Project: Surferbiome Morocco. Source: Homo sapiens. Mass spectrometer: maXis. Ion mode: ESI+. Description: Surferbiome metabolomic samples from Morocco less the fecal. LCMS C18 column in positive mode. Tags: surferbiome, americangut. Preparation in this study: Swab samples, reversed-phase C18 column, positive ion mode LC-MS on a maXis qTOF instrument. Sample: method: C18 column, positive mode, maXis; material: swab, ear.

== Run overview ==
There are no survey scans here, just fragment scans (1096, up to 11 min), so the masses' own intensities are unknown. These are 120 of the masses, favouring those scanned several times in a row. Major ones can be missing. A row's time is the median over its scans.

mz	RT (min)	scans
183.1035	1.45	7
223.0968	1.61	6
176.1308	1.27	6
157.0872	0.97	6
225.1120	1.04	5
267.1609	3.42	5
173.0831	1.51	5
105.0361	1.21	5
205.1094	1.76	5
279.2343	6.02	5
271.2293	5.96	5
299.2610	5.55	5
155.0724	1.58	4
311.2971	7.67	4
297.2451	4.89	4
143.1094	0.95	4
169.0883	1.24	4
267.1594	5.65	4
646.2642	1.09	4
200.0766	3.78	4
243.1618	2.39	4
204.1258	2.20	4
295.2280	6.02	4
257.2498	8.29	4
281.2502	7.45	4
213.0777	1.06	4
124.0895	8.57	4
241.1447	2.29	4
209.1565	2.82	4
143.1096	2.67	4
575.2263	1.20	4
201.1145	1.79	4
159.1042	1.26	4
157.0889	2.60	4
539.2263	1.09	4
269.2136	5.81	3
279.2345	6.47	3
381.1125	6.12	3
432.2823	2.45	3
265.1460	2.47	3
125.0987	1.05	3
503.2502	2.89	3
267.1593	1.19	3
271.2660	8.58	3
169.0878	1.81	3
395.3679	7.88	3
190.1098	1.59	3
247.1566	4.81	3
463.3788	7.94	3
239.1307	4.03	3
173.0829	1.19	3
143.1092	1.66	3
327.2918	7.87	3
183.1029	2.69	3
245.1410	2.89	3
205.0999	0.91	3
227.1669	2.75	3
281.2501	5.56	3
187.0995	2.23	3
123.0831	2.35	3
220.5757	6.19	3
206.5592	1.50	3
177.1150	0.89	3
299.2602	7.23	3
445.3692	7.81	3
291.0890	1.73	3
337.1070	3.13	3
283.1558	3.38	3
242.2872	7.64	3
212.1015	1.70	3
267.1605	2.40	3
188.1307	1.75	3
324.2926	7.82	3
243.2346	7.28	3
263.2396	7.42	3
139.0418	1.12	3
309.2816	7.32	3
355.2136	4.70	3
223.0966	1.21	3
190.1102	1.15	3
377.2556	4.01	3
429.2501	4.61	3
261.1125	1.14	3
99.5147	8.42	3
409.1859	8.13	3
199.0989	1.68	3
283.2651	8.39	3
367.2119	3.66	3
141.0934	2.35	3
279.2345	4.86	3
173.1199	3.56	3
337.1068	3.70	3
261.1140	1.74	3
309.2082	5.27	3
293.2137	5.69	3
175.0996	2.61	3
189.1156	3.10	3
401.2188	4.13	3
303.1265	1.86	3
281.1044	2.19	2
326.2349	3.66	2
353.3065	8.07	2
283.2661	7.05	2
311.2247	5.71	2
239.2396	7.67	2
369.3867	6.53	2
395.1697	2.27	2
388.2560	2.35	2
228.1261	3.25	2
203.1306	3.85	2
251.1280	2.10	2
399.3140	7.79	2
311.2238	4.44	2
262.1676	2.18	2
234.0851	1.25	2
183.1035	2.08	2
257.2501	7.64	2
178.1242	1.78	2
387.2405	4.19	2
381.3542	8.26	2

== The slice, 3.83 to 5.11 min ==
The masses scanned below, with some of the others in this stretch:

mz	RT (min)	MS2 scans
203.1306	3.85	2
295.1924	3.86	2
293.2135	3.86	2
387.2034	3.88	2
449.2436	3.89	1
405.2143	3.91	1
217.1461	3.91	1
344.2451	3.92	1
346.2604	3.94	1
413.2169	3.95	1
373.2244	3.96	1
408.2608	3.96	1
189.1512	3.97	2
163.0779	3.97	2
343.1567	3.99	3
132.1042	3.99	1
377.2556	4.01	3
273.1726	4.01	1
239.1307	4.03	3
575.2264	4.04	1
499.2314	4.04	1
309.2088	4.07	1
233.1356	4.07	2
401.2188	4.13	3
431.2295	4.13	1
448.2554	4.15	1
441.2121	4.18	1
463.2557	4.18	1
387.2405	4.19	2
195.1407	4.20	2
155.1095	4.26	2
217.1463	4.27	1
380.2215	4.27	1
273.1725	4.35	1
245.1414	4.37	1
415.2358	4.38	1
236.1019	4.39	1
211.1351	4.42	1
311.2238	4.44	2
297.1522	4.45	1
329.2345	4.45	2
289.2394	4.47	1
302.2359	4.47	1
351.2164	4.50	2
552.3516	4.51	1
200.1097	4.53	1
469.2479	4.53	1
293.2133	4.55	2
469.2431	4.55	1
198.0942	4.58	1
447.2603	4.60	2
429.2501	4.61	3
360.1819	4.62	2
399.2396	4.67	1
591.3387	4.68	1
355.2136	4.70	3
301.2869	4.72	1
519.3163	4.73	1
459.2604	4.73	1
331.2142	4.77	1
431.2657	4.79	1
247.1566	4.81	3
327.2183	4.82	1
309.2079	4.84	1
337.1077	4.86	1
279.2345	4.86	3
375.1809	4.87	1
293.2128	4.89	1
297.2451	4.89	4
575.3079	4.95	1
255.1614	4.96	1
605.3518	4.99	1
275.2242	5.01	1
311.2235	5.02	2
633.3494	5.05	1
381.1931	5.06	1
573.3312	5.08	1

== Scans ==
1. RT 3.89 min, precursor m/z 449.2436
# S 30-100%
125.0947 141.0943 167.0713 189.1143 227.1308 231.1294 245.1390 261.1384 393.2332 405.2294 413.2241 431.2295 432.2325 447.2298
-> Precursor loses 2 H2O to 413.2241. Candidate ion formulas, none certain: C22H33N4O6+ 0.19.

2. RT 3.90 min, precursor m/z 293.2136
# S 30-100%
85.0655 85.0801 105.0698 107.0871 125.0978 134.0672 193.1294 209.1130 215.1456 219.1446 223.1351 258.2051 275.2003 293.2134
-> Ion formula C18H29O3+; adduct and structure open.

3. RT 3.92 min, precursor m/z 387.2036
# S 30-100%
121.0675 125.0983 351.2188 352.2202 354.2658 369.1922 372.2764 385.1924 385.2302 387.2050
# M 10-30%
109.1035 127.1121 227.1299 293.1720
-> Ion formula C19H31O8+; adduct and structure open. Another ion of the same compound would help confirm this. Some main peaks are unassigned, so the spectrum may be mixed.

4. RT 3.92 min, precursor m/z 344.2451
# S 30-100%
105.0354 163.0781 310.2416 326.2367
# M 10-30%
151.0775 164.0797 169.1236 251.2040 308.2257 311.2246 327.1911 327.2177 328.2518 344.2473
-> Best ion formula, uncertain: C18H34NO5+. Confidence 0.82.
Assigned peaks:
- 105.0354 C7H5O+
- 151.0775 C9H11O2+
- 163.0781 C10H11O2+
- 169.1236 C10H17O2+
- 251.2040 C16H27O2+ loss of C2H7NO3
- 308.2257 C18H30NO3+ loss of 2 H2O
- 326.2367 C18H32NO4+ loss of H2O
- 327.2177 C18H31O5+ loss of NH3
- 344.2473 C18H34NO5+ (precursor)
Ranked candidates:
- Broussonetine E, O=C(CCCO)CCCCCCCCC(O)C1NC(CO)C(O)C1O as [M+H-H2O]+, p=0.10
- O=C(CCCCO)CCCCC=CCCC1NC(CO)C(O)C1O as [M+H]+, p=0.04
- other, p=0.86

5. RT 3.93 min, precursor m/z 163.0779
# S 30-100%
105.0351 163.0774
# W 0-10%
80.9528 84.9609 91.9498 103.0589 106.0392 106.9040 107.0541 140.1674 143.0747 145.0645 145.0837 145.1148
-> Best ion formula, uncertain: C10H11O2+.

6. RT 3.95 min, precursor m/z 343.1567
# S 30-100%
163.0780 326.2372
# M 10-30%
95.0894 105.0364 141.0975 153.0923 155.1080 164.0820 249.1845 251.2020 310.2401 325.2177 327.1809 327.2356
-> Best ion formula, uncertain: C20H23O5+. Some main peaks are unassigned, so the spectrum may be mixed.

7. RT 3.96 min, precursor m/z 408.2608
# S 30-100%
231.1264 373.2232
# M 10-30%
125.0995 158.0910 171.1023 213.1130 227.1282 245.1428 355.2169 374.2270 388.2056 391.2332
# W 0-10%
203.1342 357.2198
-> Best ion formula, uncertain: C19H38NO8+. Another ion of the same compound would help confirm this. Confidence 0.75.
Assigned peaks:
- 171.1023 C9H15O3+
- 213.1130 C11H17O4+
- 231.1264 C11H19O5+
- 245.1428 C12H21O5+
- 355.2169 C19H31O6+ loss of 2 H2O + NH3
- 373.2232 C19H33O7+ loss of H2O + NH3
- 391.2332 C19H35O8+ loss of NH3

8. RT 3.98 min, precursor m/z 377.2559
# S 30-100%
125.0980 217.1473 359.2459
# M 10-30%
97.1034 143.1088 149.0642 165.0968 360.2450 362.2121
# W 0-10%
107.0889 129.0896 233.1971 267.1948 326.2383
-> Best ion formula, uncertain: C19H37O7+.
Assigned peaks:
- 97.1034 C7H13+
- 125.0980 C8H13O+
- 143.1088 C8H15O2+
- 217.1473 C11H21O4+
- 359.2459 C19H35O6+ loss of H2O

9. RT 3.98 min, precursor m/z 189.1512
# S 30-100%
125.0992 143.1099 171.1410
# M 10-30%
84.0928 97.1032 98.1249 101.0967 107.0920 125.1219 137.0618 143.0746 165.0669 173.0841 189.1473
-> Ion formula C10H21O3+; adduct and structure open. A better scan would help confirm this. Some main peaks are unassigned, so the spectrum may be mixed.

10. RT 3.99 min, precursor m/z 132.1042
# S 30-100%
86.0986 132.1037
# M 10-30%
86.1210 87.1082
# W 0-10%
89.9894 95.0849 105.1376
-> C6H14NO2+; most likely C6H13NO2 as [M+H]+. No structure assigned. A better scan would help confirm this. Confidence 0.76.
Assigned peaks:
- 86.0986 C5H12N+ loss of CH2O2
- 132.1037 C6H14NO2+ (precursor)
Ranked candidates for C6H13NO2 [M+H]+:
- Leucine, CC(C)CC(N)C(=O)O, p=0.21
- Isoleucine, CCC(C)C(N)C(=O)O, p=0.03
- other, p=0.76

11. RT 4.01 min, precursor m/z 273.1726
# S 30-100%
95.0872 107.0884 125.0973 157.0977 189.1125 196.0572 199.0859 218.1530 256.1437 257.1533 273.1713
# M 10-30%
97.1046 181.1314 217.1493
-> Fragments with one fitting formula: 95.0872 C7H11+.

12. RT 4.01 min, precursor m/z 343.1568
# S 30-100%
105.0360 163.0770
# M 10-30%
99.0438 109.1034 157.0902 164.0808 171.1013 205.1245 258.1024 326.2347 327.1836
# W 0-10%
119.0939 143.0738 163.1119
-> [M+H]+ of C20H22O5; probably Di(propylene glycol) dibenzoate, CC(COCC(C)OC(=O)c1ccccc1)OC(=O)c1ccccc1 or a near isomer. Confidence 0.75. Likely class: Benzene and substituted derivatives.
Assigned peaks:
- 99.0438 C5H7O2+
- 105.0360 C7H5O+
- 109.1034 C8H13+
- 163.0770 C10H11O2+
- 163.1119 C11H15O+
- 171.1013 C9H15O3+
- 205.1245 C13H17O2+
Ranked candidates for C20H22O5 [M+H]+:
- Di(propylene glycol) dibenzoate, CC(COCC(C)OC(=O)c1ccccc1)OC(=O)c1ccccc1, p=0.43
- 3-(3-benzoyloxypropoxy)propyl benzoate, O=C(OCCCOCCCOC(=O)c1ccccc1)c1ccccc1, p=0.06
- 2-(2-benzoyloxypropoxy)propyl benzoate, CC(COC(=O)c1ccccc1)OCC(C)OC(=O)c1ccccc1, p=0.06
- other, p=0.45

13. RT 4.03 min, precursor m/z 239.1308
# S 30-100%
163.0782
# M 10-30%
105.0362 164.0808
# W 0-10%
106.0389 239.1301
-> C13H19O4+; most likely C13H18O4 as [M+H]+. No structure assigned. Confidence 0.93. Likely class: Benzene and substituted derivatives. A better scan would help confirm this.
Assigned peaks:
- 163.0782 C10H11O2+ loss of C3H8O2
- 239.1301 C13H19O4+ (precursor)
Ranked candidates for C13H18O4 [M+H]+:
- 1-(2-hydroxypropoxy)propan-2-yl benzoate, CC(O)COCC(C)OC(=O)c1ccccc1, p=0.17
- 1-(1-hydroxypropan-2-yloxy)propan-2-yl benzoate, CC(CO)OCC(C)OC(=O)c1ccccc1, p=0.08
- 2-(2-hydroxypropoxy)propyl benzoate, CC(O)COC(C)COC(=O)c1ccccc1, p=0.08
- 3-(3-hydroxypropoxy)propyl benzoate, O=C(OCCCOCCCO)c1ccccc1, p=0.05
- 2-(1-hydroxypropan-2-yloxy)propyl benzoate, CC(CO)OC(C)COC(=O)c1ccccc1, p=0.04
- other, p=0.58

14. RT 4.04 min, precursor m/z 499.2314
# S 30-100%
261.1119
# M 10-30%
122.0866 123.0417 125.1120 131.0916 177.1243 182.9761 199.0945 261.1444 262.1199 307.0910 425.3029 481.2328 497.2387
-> Ion formula C26H36NaO8+; adduct and structure open. Another ion of the same compound would help confirm this.

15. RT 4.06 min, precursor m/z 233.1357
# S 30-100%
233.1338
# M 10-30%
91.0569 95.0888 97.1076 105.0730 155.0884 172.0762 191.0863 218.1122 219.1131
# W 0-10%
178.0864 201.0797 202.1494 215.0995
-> Precursor loses C6H6 to 155.0884. Candidate ion formulas, none certain: C15H21S+ 0.23.

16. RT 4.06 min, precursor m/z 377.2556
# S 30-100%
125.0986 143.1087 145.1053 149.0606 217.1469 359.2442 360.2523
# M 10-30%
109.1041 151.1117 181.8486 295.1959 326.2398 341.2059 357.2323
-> Ion formula C19H37O7+; adduct and structure open. A better scan would help confirm this.

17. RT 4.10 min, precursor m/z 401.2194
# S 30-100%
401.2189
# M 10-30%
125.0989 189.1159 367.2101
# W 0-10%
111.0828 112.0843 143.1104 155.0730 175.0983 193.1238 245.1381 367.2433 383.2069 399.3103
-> Best ion formula, uncertain: C20H33O8+. Another ion of the same compound would help confirm this.

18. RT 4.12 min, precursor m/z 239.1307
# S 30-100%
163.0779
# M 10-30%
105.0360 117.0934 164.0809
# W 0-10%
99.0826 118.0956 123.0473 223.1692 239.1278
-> C13H19O4+; most likely C13H18O4 as [M+H]+. No structure assigned. Confidence 0.97.
Assigned peaks:
- 105.0360 C7H5O+
- 117.0934 C6H13O2+
- 163.0779 C10H11O2+ loss of C3H8O2
- 239.1278 C13H19O4+ (precursor)

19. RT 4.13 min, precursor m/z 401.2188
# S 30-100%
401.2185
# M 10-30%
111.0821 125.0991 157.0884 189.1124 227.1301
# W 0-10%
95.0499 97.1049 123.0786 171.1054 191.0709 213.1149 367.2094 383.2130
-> Best ion formula, uncertain: C20H33O8+. Another ion of the same compound would help confirm this.

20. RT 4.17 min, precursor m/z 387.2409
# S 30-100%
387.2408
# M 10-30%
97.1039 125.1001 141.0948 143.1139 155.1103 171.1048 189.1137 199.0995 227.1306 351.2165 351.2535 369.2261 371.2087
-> Best ion formula, uncertain: C20H35O7+. Another ion of the same compound would help confirm this.

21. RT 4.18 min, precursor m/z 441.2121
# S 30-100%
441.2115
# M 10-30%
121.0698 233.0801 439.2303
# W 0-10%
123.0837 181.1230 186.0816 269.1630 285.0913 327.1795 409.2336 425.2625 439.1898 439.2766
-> Best ion formula, uncertain: C20H34NaO9+. Another ion of the same compound would help confirm this.

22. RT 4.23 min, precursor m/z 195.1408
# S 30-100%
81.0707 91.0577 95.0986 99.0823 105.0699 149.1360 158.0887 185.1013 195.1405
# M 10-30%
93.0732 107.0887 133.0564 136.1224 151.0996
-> Ion formula C12H19O2+; adduct and structure open. A better scan would help confirm this. Some main peaks are unassigned, so the spectrum may be mixed.

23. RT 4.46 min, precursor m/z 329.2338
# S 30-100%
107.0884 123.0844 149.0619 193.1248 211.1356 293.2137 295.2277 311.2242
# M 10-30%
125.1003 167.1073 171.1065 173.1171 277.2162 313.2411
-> Best ion formula, uncertain: C18H33O5+. Confidence 0.87.
Assigned peaks:
- 149.0619 C9H9O2+
- 167.1073 C10H15O2+
- 173.1171 C9H17O3+
- 211.1356 C12H19O3+
- 293.2137 C18H29O3+ loss of 2 H2O
- 311.2242 C18H31O4+ loss of H2O

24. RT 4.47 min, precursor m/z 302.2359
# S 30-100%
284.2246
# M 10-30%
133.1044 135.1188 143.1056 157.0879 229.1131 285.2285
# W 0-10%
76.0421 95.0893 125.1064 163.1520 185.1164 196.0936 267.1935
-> Best ion formula, uncertain: C16H32NO4+. Confidence 0.60.
Assigned peaks:
- 135.1188 C10H15+
- 157.0879 C8H13O3+
- 284.2246 C16H30NO3+ loss of H2O

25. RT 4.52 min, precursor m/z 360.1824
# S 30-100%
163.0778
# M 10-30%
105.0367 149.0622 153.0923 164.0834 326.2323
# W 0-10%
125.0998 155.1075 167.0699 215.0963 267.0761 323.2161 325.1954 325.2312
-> Ion formula C20H26NO5+; adduct and structure open. Confidence 0.95.
Assigned peaks:
- 149.0622 C9H9O2+
- 153.0923 C9H13O2+
- 155.1075 C9H15O2+
- 163.0778 C10H11O2+
- 167.0699 C9H11O3+

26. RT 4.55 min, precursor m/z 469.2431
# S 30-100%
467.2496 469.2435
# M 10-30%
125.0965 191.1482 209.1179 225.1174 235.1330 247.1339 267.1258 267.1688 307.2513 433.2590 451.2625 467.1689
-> Ion formula C22H38NaO9+; adduct and structure open. Another ion of the same compound would help confirm this.

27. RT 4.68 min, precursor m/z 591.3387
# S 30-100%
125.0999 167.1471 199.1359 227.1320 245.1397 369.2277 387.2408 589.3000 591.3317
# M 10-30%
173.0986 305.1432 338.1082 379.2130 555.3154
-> Precursor loses 2 H2O to 555.3154.

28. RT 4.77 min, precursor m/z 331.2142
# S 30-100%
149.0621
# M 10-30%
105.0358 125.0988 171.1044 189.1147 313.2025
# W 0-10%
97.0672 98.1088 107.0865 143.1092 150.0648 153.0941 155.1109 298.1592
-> Best ion formula, uncertain: C17H31O6+. Confidence 0.70.
Assigned peaks:
- 97.0672 C6H9O+
- 105.0358 C7H5O+
- 125.0988 C8H13O+
- 149.0621 C9H9O2+
- 171.1044 C9H15O3+
- 189.1147 C9H17O4+
- 313.2025 C17H29O5+ loss of H2O
Ranked candidates for C17H30O6 [M+H]+:
- O=C(O)CCCCCCCOC(=O)CCCCCCCC(=O)O (in silico), p=0.10
- other, p=0.90

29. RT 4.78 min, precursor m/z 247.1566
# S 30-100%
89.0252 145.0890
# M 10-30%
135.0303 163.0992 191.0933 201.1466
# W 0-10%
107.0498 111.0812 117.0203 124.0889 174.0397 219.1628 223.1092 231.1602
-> C12H23O5+; most likely C12H22O5 as [M+H]+. No structure assigned. Confidence 0.94.
Assigned peaks:
- 89.0252 C3H5O3+
- 107.0498 C7H7O+
- 111.0812 C7H11O+
- 117.0203 C4H5O4+
- 135.0303 C4H7O5+
- 163.0992 C7H15O4+ loss of C5H8O
- 191.0933 C8H15O5+ loss of C4H8
- 219.1628 C11H23O4+ loss of CO
Ranked candidates for C12H22O5 [M+H]+:
- dibutyl (s)-malate, CCCCOC(=O)CC(O)C(=O)OCCCC, p=0.19
- butyl 2-(2-butoxy-2-oxoethoxy)acetate, CCCCOC(=O)COCC(=O)OCCCC, p=0.06
- other, p=0.75

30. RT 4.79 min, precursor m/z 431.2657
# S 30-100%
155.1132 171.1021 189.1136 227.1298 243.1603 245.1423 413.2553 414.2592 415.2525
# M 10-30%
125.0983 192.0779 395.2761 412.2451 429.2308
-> Precursor loses H2O to 413.2553.

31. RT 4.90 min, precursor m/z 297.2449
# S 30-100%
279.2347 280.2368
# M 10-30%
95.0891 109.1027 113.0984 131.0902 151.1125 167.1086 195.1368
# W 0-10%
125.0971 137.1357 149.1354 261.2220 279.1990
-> Ion formula C18H33O3+; adduct and structure open. Confidence 0.98.
Assigned peaks:
- 109.1027 C8H13+
- 113.0984 C7H13O+
- 125.0971 C8H13O+
- 149.1354 C11H17+
- 151.1125 C10H15O+
- 167.1086 C10H15O2+
- 261.2220 C18H29O+ loss of 2 H2O
- 279.2347 C18H31O2+ loss of H2O

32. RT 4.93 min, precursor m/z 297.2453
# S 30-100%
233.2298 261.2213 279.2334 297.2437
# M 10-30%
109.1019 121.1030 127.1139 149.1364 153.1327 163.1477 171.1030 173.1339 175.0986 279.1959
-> Ion formula C18H33O3+; adduct and structure open. Confidence 0.97.
Assigned peaks:
- 109.1019 C8H13+
- 121.1030 C9H13+
- 127.1139 C8H15O+
- 171.1030 C9H15O3+
- 233.2298 C17H29+ loss of CH2O2 + H2O
- 261.2213 C18H29O+ loss of 2 H2O
- 279.2334 C18H31O2+ loss of H2O
- 297.2437 C18H33O3+ (precursor)

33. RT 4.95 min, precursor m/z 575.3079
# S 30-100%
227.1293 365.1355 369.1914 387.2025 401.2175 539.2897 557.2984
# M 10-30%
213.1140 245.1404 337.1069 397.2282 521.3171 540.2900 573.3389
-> Best ion formula, uncertain: C28H47O12+.
Assigned peaks:
- 213.1140 C11H17O4+
- 227.1293 C12H19O4+
- 245.1404 C12H21O5+
- 369.1914 C19H29O7+
- 387.2025 C19H31O8+
- 397.2282 C21H33O7+
- 401.2175 C20H33O8+
- 539.2897 C28H43O10+ loss of 2 H2O
- 557.2984 C28H45O11+ loss of H2O

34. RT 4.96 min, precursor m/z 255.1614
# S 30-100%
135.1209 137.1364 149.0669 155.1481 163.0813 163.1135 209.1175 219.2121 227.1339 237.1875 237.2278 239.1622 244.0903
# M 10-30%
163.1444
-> No confident match or formula.

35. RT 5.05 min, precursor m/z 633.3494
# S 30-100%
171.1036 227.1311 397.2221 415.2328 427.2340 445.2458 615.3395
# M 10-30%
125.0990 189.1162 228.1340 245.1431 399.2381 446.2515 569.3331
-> Precursor loses H2O to 615.3395, CH2O2 + H2O to 569.3331. Candidate ion formulas, none certain: C39H45N4O4+ 0.10.

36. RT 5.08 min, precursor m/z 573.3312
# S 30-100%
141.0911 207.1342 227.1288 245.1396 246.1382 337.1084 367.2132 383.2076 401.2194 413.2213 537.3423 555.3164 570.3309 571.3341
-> Best ion formula, uncertain: C29H49O11+. Another ion of the same compound would help confirm this.

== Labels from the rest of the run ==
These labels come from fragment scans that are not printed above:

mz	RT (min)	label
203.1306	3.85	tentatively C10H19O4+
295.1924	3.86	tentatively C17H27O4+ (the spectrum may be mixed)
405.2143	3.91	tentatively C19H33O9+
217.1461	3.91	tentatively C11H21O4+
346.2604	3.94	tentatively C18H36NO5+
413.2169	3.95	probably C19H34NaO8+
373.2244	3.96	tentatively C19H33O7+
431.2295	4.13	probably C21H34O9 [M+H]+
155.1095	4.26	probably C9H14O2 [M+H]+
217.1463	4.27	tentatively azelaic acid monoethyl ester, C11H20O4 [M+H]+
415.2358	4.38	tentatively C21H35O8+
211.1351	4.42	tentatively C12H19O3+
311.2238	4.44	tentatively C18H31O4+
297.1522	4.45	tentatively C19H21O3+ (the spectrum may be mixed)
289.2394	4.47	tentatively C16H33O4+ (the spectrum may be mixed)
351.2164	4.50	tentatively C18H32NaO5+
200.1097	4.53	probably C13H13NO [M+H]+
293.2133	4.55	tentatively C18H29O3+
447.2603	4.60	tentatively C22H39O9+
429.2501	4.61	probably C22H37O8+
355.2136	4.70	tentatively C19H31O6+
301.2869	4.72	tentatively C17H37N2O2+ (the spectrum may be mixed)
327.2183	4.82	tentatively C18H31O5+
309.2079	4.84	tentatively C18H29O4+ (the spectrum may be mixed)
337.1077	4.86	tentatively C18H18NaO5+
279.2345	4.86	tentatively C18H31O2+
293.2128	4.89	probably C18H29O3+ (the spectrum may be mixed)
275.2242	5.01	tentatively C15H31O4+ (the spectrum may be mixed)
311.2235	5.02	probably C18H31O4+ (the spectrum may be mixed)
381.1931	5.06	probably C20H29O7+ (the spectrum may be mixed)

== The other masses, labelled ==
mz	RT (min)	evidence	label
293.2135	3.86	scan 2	probably C18H29O3+
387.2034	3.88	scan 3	probably C19H31O8+ (the spectrum may be mixed)
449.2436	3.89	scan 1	not assigned
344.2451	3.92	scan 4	tentatively C18H34NO5+
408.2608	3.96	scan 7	tentatively C19H38NO8+
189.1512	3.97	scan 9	probably C10H21O3+ (the spectrum may be mixed)
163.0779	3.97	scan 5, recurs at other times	tentatively C10H11O2+ (perhaps background, or a peak's tail)
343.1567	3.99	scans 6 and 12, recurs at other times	likely Di(propylene glycol) dibenzoate or an isomer, C20H22O5 [M+H]+, usually a lab contaminant (perhaps background, or a peak's tail)
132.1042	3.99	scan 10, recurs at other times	probably C6H13NO2 [M+H]+ (perhaps background, or a peak's tail)
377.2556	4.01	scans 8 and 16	tentatively C19H37O7+
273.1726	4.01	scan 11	not assigned
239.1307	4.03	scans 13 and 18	probably C13H18O4 [M+H]+
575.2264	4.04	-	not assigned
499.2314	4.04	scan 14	probably C26H36NaO8+
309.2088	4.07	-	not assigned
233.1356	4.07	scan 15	not assigned
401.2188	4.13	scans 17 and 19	tentatively C20H33O8+
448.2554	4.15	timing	probably [M+NH4]+ of the molecule that gives 431.2295 (C21H34O9)
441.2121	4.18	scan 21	tentatively C20H34NaO9+
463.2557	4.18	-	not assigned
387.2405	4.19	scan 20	tentatively C20H35O7+
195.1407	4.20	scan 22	probably C12H19O2+ (the spectrum may be mixed)
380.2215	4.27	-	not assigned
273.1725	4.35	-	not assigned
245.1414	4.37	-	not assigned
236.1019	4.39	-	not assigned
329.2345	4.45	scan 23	tentatively C18H33O5+
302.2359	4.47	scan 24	tentatively C16H32NO4+
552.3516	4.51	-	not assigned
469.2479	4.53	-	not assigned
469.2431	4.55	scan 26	probably C22H38NaO9+
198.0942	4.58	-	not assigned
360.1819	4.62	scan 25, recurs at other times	C20H26NO5+ (perhaps background, or a peak's tail)
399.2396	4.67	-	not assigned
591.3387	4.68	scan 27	not assigned
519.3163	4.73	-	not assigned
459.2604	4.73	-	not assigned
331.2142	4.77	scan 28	tentatively C17H31O6+
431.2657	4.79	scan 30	not assigned
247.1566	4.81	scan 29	probably C12H22O5 [M+H]+
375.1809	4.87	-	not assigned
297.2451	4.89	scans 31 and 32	C18H33O3+
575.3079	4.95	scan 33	tentatively C28H47O12+
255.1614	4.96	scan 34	not assigned
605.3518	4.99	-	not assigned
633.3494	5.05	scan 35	not assigned
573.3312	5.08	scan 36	tentatively C29H49O11+

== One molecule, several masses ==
- At 4.13 min, 2 masses probably come from one molecule, C21H34O9: 431.2295 [M+H]+ and 448.2554 [M+NH4]+.